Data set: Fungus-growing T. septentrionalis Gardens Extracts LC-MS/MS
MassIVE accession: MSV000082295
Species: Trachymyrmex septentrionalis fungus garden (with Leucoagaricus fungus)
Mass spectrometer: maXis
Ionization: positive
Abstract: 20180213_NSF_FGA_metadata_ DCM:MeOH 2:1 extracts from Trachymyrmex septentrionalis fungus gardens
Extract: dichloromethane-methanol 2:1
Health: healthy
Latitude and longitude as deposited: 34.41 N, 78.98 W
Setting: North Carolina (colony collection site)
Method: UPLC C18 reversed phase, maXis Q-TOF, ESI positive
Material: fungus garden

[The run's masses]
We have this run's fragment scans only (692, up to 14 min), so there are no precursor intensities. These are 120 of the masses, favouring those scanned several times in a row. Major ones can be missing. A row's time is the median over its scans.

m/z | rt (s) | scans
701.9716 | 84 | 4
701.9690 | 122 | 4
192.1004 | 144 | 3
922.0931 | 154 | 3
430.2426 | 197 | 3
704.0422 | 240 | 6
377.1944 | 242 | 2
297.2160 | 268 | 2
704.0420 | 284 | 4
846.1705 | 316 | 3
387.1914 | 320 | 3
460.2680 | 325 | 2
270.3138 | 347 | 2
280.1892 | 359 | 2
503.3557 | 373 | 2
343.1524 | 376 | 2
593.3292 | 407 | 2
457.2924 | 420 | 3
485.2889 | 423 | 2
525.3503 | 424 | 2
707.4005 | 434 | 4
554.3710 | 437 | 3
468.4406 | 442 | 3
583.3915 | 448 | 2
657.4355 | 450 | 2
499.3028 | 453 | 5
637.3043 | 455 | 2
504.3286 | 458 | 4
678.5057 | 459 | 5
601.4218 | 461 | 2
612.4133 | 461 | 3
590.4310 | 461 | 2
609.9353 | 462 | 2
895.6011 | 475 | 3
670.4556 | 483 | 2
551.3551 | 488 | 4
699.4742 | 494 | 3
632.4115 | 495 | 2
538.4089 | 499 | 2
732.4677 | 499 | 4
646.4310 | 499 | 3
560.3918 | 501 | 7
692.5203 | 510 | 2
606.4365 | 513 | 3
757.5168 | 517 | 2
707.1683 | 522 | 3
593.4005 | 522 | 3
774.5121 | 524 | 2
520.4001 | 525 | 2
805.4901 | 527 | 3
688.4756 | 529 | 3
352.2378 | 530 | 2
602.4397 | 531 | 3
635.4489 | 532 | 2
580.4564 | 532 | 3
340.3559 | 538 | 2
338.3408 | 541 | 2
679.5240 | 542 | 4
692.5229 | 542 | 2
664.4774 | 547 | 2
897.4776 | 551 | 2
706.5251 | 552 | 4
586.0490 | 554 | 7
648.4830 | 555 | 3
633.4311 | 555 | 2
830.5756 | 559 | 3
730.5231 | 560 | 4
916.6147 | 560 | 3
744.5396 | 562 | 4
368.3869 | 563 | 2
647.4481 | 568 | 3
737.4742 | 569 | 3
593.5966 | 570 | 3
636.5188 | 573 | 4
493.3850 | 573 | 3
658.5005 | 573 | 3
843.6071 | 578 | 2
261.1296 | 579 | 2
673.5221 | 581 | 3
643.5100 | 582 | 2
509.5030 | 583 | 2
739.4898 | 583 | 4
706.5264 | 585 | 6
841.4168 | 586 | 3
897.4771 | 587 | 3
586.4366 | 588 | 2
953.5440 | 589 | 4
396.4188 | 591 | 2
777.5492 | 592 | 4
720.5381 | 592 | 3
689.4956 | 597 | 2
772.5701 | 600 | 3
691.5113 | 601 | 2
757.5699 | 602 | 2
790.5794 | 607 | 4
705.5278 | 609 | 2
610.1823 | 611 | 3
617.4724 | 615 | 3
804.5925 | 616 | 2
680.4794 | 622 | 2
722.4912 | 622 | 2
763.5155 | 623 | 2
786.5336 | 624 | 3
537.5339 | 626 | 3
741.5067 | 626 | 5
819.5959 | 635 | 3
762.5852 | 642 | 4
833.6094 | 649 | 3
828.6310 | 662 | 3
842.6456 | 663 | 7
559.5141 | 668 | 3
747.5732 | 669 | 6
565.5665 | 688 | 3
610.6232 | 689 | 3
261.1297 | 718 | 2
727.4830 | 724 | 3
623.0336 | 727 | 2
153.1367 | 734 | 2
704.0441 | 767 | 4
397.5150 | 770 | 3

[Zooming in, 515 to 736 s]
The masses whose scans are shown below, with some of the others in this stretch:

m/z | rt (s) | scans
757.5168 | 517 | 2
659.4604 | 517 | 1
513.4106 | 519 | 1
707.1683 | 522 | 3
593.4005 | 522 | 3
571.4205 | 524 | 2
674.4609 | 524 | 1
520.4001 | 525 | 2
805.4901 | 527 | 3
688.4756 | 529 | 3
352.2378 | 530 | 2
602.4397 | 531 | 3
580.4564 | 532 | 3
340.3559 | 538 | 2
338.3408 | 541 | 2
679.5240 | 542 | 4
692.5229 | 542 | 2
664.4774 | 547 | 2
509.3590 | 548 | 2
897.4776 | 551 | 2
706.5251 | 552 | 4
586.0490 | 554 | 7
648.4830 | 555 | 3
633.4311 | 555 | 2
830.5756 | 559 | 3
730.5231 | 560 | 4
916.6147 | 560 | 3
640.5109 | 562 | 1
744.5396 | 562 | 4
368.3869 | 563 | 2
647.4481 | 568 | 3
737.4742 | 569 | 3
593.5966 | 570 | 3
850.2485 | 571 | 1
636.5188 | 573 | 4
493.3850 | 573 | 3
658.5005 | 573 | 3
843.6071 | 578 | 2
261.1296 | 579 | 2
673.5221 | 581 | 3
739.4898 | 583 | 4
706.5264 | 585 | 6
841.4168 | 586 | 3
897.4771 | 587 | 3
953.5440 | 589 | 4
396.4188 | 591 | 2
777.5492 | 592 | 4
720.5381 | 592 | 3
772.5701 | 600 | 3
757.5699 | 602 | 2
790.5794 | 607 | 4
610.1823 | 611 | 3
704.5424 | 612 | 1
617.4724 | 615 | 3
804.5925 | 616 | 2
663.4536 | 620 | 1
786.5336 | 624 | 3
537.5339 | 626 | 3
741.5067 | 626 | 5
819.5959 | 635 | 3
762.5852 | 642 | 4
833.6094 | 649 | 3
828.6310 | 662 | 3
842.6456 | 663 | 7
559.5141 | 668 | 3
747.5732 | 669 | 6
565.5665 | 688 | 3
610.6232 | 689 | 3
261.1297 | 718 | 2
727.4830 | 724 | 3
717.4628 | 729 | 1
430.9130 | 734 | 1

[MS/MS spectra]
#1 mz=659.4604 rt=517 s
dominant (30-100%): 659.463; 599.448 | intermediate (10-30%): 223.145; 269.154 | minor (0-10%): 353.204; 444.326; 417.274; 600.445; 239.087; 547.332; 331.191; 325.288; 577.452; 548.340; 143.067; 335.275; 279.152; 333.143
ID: Tentative composition C36H64N2NaO7+. This spectrum alone may not be enough to confirm it. (p = 0.63).
Peak assignments: 143.067 C5H12NaO3+; 331.191 C20H27O4+; 335.275 C25H35+; 444.326 C28H44O4+•; 547.332 C28H48N2NaO7+; 548.340 C28H49N2NaO7+•; 577.452 C32H62N2NaO5+ loss of C4H2O2; 600.445 C34H61N2NaO5+•; 659.463 C36H64N2NaO7+ precursor

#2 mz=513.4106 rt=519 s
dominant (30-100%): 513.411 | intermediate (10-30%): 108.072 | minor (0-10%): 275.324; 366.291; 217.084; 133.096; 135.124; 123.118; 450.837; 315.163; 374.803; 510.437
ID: Fragments with one fitting formula: 133.096 C5H13N2O2+, 123.118 C9H15+. No formula scored well. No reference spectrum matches.

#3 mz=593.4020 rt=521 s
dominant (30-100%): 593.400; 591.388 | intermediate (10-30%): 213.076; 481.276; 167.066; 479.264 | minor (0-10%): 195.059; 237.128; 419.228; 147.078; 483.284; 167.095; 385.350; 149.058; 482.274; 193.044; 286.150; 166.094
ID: Tentative composition C32H58NaO8+. A better scan would help confirm this.

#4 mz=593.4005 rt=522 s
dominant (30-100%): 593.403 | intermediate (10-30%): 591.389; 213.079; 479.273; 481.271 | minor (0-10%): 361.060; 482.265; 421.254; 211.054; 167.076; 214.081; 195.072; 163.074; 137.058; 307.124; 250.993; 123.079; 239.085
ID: Tentative composition C32H58NaO8+. A better scan would help confirm this.

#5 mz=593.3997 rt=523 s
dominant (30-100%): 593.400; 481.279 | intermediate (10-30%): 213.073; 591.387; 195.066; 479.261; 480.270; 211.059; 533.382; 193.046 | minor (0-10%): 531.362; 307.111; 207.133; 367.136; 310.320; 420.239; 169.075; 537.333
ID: Tentative composition C32H58NaO8+. A better scan would help confirm this. (p = 0.74).
Peak assignments: 193.046 C8H10NaO4+; 195.066 C10H11O4+; 213.073 C8H14NaO5+; 367.136 C16H24NaO8+; 479.261 C24H40NaO8+; 480.270 C24H41NaO8+•; 481.279 C24H42NaO8+; 531.362 C30H52NaO6+ loss of C2H6O2; 533.382 C30H54NaO6+ loss of C2H4O2; 593.400 C32H58NaO8+ precursor
Structure candidates for C32H58O8 [M+Na]+, most likely first: tris(2-ethylhexyl) 2-acetyloxypropane-1,2,3-tricarboxylate, CCCCC(CC)COC(=O)CC(CC(=O)OCC(CC)CCCC)(OC(C)=O)C(=O)OCC(CC)CCCC 0.30; none of these 0.70

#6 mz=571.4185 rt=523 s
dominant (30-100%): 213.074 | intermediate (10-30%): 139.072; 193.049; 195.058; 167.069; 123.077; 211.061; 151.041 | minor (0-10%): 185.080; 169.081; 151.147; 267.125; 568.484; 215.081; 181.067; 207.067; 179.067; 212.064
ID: Tentative composition C32H59O8+. This ion alone may not settle the call. Some main peaks are unassigned, so the spectrum may be mixed.

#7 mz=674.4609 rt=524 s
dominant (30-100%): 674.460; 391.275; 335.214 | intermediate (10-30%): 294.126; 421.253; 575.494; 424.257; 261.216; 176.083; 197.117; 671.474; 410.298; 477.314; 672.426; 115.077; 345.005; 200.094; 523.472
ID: No formula scored well. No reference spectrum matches.

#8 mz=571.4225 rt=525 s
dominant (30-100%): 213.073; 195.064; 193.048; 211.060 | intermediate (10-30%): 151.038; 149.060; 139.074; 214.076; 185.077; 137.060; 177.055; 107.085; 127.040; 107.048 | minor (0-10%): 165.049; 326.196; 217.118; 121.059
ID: Tentative composition C32H59O8+. This ion alone may not settle the call.

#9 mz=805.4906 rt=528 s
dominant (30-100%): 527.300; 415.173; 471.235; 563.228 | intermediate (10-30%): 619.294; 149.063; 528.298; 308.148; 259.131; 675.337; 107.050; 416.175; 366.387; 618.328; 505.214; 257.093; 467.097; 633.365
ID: Fragments with one fitting formula: 107.050 C7H7O+. No formula scored well. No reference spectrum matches.

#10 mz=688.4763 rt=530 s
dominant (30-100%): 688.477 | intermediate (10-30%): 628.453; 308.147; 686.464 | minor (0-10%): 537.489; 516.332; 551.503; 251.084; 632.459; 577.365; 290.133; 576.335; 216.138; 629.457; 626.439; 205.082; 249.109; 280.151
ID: Mass differences fit C2H4O2 to 628.453. No formula scored well. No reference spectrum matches.

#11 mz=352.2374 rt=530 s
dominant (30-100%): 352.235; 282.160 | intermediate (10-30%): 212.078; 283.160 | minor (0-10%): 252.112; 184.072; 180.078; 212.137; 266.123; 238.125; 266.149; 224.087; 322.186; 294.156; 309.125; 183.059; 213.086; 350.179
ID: No formula scored well. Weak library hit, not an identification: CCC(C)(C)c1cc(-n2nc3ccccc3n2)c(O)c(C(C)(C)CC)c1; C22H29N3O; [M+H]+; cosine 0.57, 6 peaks.

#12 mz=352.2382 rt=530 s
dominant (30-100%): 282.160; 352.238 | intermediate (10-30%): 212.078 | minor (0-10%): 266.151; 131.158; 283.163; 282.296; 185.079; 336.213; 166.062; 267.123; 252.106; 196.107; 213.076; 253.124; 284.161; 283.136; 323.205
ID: [M+H]+ of C22H29N3O, probably CCC(C)(C)c1cc(-n2nc3ccccc3n2)c(O)c(C(C)(C)CC)c1. (p = 0.81).
Peak assignments: 282.160 C17H20N3O+ loss of C5H10; 352.238 C22H30N3O+ precursor
Structure candidates for C22H29N3O [M+H]+, most likely first: CCC(C)(C)c1cc(-n2nc3ccccc3n2)c(O)c(C(C)(C)CC)c1 0.81; none of these 0.19

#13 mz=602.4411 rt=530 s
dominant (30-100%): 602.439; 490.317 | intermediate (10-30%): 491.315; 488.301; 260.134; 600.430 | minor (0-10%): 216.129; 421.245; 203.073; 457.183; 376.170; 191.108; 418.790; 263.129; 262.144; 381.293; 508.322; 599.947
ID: Tentative composition C34H61NNaO6+. A better scan would help confirm this.

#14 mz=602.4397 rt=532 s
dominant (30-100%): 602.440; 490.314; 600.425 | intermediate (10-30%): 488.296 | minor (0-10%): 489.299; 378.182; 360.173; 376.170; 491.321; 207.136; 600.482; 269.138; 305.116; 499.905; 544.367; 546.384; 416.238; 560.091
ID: Tentative composition C34H61NNaO6+. A better scan would help confirm this.

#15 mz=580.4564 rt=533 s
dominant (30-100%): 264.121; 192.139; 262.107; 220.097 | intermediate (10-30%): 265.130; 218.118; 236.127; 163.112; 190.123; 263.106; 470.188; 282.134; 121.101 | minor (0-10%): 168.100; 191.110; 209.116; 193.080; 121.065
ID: Tentative composition C34H62NO6+. This ion alone may not settle the call. (p = 0.72).
Peak assignments: 121.065 C8H9O+; 121.101 C9H13+; 163.112 C11H15O+; 190.123 C12H16NO+; 192.139 C12H18NO+; 209.116 C12H17O3+; 218.118 C13H16NO2+; 220.097 C12H14NO3+; 236.127 C13H18NO3+; 262.107 C14H16NO4+; 265.130 C14H19NO4+•; 282.134 C14H20NO5+

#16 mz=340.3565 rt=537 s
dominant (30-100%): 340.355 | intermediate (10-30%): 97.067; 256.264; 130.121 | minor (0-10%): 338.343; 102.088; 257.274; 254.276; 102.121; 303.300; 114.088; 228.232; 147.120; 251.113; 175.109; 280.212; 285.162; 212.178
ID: Tentative composition C22H46NO+.

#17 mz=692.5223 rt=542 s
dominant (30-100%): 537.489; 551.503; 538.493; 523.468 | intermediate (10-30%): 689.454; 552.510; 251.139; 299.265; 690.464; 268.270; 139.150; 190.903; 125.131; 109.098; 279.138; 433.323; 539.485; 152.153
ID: Level 3: PE 32:0 | C37H74NO8P | [M+H]+.
Peak assignments: 537.489 C34H65O4+; 551.503 C35H67O4+

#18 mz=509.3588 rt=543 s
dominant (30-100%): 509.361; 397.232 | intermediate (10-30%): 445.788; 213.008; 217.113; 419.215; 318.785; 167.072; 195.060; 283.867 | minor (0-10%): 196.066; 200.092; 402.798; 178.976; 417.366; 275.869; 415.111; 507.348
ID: Tentative composition C31H50NaO4+. This ion alone may not settle the call.

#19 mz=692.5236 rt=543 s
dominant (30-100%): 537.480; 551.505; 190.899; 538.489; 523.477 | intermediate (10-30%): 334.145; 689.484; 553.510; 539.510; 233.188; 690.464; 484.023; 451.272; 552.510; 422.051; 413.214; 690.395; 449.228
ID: PE 32:0, C37H74NO8P, [M+H]+; phosphatidylethanolamine by its class-specific fragments. Sum composition; the individual chains are not resolved.
Peak assignments: 551.505 C35H67O4+

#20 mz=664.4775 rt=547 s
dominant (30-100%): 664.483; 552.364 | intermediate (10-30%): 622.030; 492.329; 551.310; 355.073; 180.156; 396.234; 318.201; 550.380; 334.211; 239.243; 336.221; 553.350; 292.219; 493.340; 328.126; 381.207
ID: Tentative composition C38H66NO8+. A better scan would help confirm this.

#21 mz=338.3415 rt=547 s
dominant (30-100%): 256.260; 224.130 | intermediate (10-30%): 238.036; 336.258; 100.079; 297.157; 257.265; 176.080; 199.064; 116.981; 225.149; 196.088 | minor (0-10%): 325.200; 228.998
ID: Composition C22H44NO+; not identified further. A better scan would help confirm this. Some main peaks are unassigned, so the spectrum may be mixed.

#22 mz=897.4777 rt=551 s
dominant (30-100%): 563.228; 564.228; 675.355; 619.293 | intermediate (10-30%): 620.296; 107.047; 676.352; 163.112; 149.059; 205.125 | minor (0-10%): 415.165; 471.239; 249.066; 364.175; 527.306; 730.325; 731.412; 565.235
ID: Tentative composition C53H69O12+. (p = 0.57).
Peak assignments: 149.059 C9H9O2+; 163.112 C11H15O+; 471.239 C27H35O7+; 527.306 C24H47O12+; 563.228 C32H35O9+; 619.293 C36H43O9+; 620.296 C36H44O9+•; 675.355 C40H51O9+
Structure candidates for C53H68O12 [M+H]+, most likely first: CC(C)(C)c1cc(CCC(=O)OCC(COC(=O)CCc2ccc(O)cc2)(COC(=O)CCc2ccc(O)cc2)COC(=O)CCc2cc(C(C)(C)C)c(O)c(C(C)(C)C)c2)ccc1O (in silico) 0.14; none of these 0.86

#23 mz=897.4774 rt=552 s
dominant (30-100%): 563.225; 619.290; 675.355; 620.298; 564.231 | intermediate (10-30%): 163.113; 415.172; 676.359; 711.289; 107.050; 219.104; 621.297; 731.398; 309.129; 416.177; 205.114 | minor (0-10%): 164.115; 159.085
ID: Tentative composition C53H69O12+. (p = 0.57).
Peak assignments: 107.050 C7H7O+; 309.129 C23H17O+; 415.172 C30H23O2+; 563.225 C32H35O9+; 619.290 C36H43O9+; 620.298 C36H44O9+•; 675.355 C40H51O9+; 676.359 C40H52O9+•
Structure candidates for C53H68O12 [M+H]+, most likely first: CC(C)(C)c1cc(CCC(=O)OCC(COC(=O)CCc2ccc(O)cc2)(COC(=O)CCc2ccc(O)cc2)COC(=O)CCc2cc(C(C)(C)C)c(O)c(C(C)(C)C)c2)ccc1O (in silico) 0.14; none of these 0.86

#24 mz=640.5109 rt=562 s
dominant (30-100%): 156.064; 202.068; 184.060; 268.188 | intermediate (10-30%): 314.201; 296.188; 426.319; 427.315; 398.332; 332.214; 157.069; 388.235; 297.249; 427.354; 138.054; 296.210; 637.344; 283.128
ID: Tentative composition C37H70NO7+. A better scan would help confirm this.

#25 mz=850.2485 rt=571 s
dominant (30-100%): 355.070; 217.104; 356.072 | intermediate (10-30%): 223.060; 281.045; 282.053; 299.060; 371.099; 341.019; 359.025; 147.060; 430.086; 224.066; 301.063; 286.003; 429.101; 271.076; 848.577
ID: Likely siloxane background ion. A better scan would help confirm this. (p = 0.93)

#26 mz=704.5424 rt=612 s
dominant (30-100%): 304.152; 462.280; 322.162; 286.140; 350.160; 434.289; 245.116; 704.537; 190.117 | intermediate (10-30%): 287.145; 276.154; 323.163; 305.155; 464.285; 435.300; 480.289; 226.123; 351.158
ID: Tentative composition C42H74NO7+. A better scan would help confirm this. (p = 0.76).
Peak assignments: 226.123 C15H16NO+; 245.116 C15H17O3+; 286.140 C14H22O6+•; 350.160 C18H24NO6+; 351.158 C22H23O4+; 434.289 C25H40NO5+; 435.300 C25H41NO5+•

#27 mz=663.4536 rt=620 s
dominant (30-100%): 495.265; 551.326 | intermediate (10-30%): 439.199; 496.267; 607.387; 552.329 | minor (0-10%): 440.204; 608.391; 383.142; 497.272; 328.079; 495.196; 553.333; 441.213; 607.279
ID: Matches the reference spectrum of Tris(2,4-di-tert-butylphenyl)phosphate. Formula C42H63O4P, ion [M+H]+, structure CC(C)(C)c1ccc(OP(=O)(Oc2ccc(C(C)(C)C)cc2C(C)(C)C)Oc2ccc(C(C)(C)C)cc2C(C)(C)C)c(C(C)(C)C)c1.
Peak assignments: 383.142 C22H24O4P+; 495.265 C30H40O4P+; 551.326 C34H48O4P+; 607.387 C38H56O4P+ loss of C4H8

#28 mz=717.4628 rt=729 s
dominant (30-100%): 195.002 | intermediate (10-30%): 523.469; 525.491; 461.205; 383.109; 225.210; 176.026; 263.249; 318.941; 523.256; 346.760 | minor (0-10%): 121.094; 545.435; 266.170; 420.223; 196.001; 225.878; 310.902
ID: Tentative composition C36H71NaO10P+. (p = 0.58).
Peak assignments: 195.002 C3H9NaO6P+; 525.491 C33H65O4+

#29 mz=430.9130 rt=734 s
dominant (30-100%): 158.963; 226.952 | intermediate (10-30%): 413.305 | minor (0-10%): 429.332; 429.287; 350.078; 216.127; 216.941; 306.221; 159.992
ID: Likely salt cluster ion. (p = 0.89)

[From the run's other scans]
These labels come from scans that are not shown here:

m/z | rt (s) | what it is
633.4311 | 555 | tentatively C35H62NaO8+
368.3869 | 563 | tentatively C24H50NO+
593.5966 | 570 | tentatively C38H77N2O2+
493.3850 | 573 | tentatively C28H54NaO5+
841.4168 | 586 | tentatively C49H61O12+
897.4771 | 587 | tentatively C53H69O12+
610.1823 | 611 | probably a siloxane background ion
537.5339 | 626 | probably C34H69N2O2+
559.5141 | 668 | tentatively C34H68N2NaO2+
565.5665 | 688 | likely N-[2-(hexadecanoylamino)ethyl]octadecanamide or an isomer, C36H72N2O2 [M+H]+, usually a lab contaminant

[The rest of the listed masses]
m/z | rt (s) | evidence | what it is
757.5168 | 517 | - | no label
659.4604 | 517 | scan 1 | tentatively C36H64N2NaO7+
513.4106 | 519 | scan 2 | no label
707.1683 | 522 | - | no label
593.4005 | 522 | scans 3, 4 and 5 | tentatively C32H58NaO8+
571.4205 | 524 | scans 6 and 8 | tentatively C32H59O8+ (the spectrum may be mixed)
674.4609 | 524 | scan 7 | no label
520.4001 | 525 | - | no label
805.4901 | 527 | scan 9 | no label
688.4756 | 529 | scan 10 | no label
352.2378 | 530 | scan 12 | likely CCC(C)(C)c1cc(-n2nc3ccccc3n2)c(O)c(C(C)(C)CC)c1, C22H29N3O [M+H]+, usually a lab contaminant
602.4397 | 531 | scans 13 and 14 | tentatively C34H61NNaO6+
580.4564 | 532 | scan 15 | tentatively C34H62NO6+
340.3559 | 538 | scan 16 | tentatively C22H46NO+
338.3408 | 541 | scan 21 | probably C22H44NO+ (the spectrum may be mixed)
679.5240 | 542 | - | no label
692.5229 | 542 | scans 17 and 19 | PE 32:0, C37H74NO8P [M+H]+
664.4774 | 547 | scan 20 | tentatively C38H66NO8+
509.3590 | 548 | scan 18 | tentatively C31H50NaO4+
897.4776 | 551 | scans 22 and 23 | tentatively C53H69O12+
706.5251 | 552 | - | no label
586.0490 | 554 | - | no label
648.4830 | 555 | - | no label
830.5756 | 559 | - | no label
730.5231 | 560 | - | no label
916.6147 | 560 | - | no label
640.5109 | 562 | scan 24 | tentatively C37H70NO7+
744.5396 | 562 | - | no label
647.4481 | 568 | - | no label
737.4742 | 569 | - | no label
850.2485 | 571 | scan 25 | probably a siloxane background ion
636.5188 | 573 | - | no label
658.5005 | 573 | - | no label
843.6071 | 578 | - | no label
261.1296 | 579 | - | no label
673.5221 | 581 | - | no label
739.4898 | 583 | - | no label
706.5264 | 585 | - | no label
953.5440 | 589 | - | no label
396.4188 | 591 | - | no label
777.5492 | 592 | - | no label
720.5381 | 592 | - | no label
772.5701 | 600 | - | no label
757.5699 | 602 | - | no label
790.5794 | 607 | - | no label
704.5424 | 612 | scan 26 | tentatively C42H74NO7+
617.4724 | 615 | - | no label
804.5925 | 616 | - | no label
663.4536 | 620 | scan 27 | putatively Tris(2,4-di-tert-butylphenyl)phosphate, C42H63O4P [M+H]+, usually a lab contaminant
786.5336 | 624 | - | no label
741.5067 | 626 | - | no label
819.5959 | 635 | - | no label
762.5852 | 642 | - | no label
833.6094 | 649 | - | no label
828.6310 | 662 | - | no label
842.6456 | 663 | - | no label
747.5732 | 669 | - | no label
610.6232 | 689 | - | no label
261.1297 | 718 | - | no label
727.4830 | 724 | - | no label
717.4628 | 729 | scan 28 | tentatively C36H71NaO10P+
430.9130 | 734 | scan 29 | probably a salt cluster ion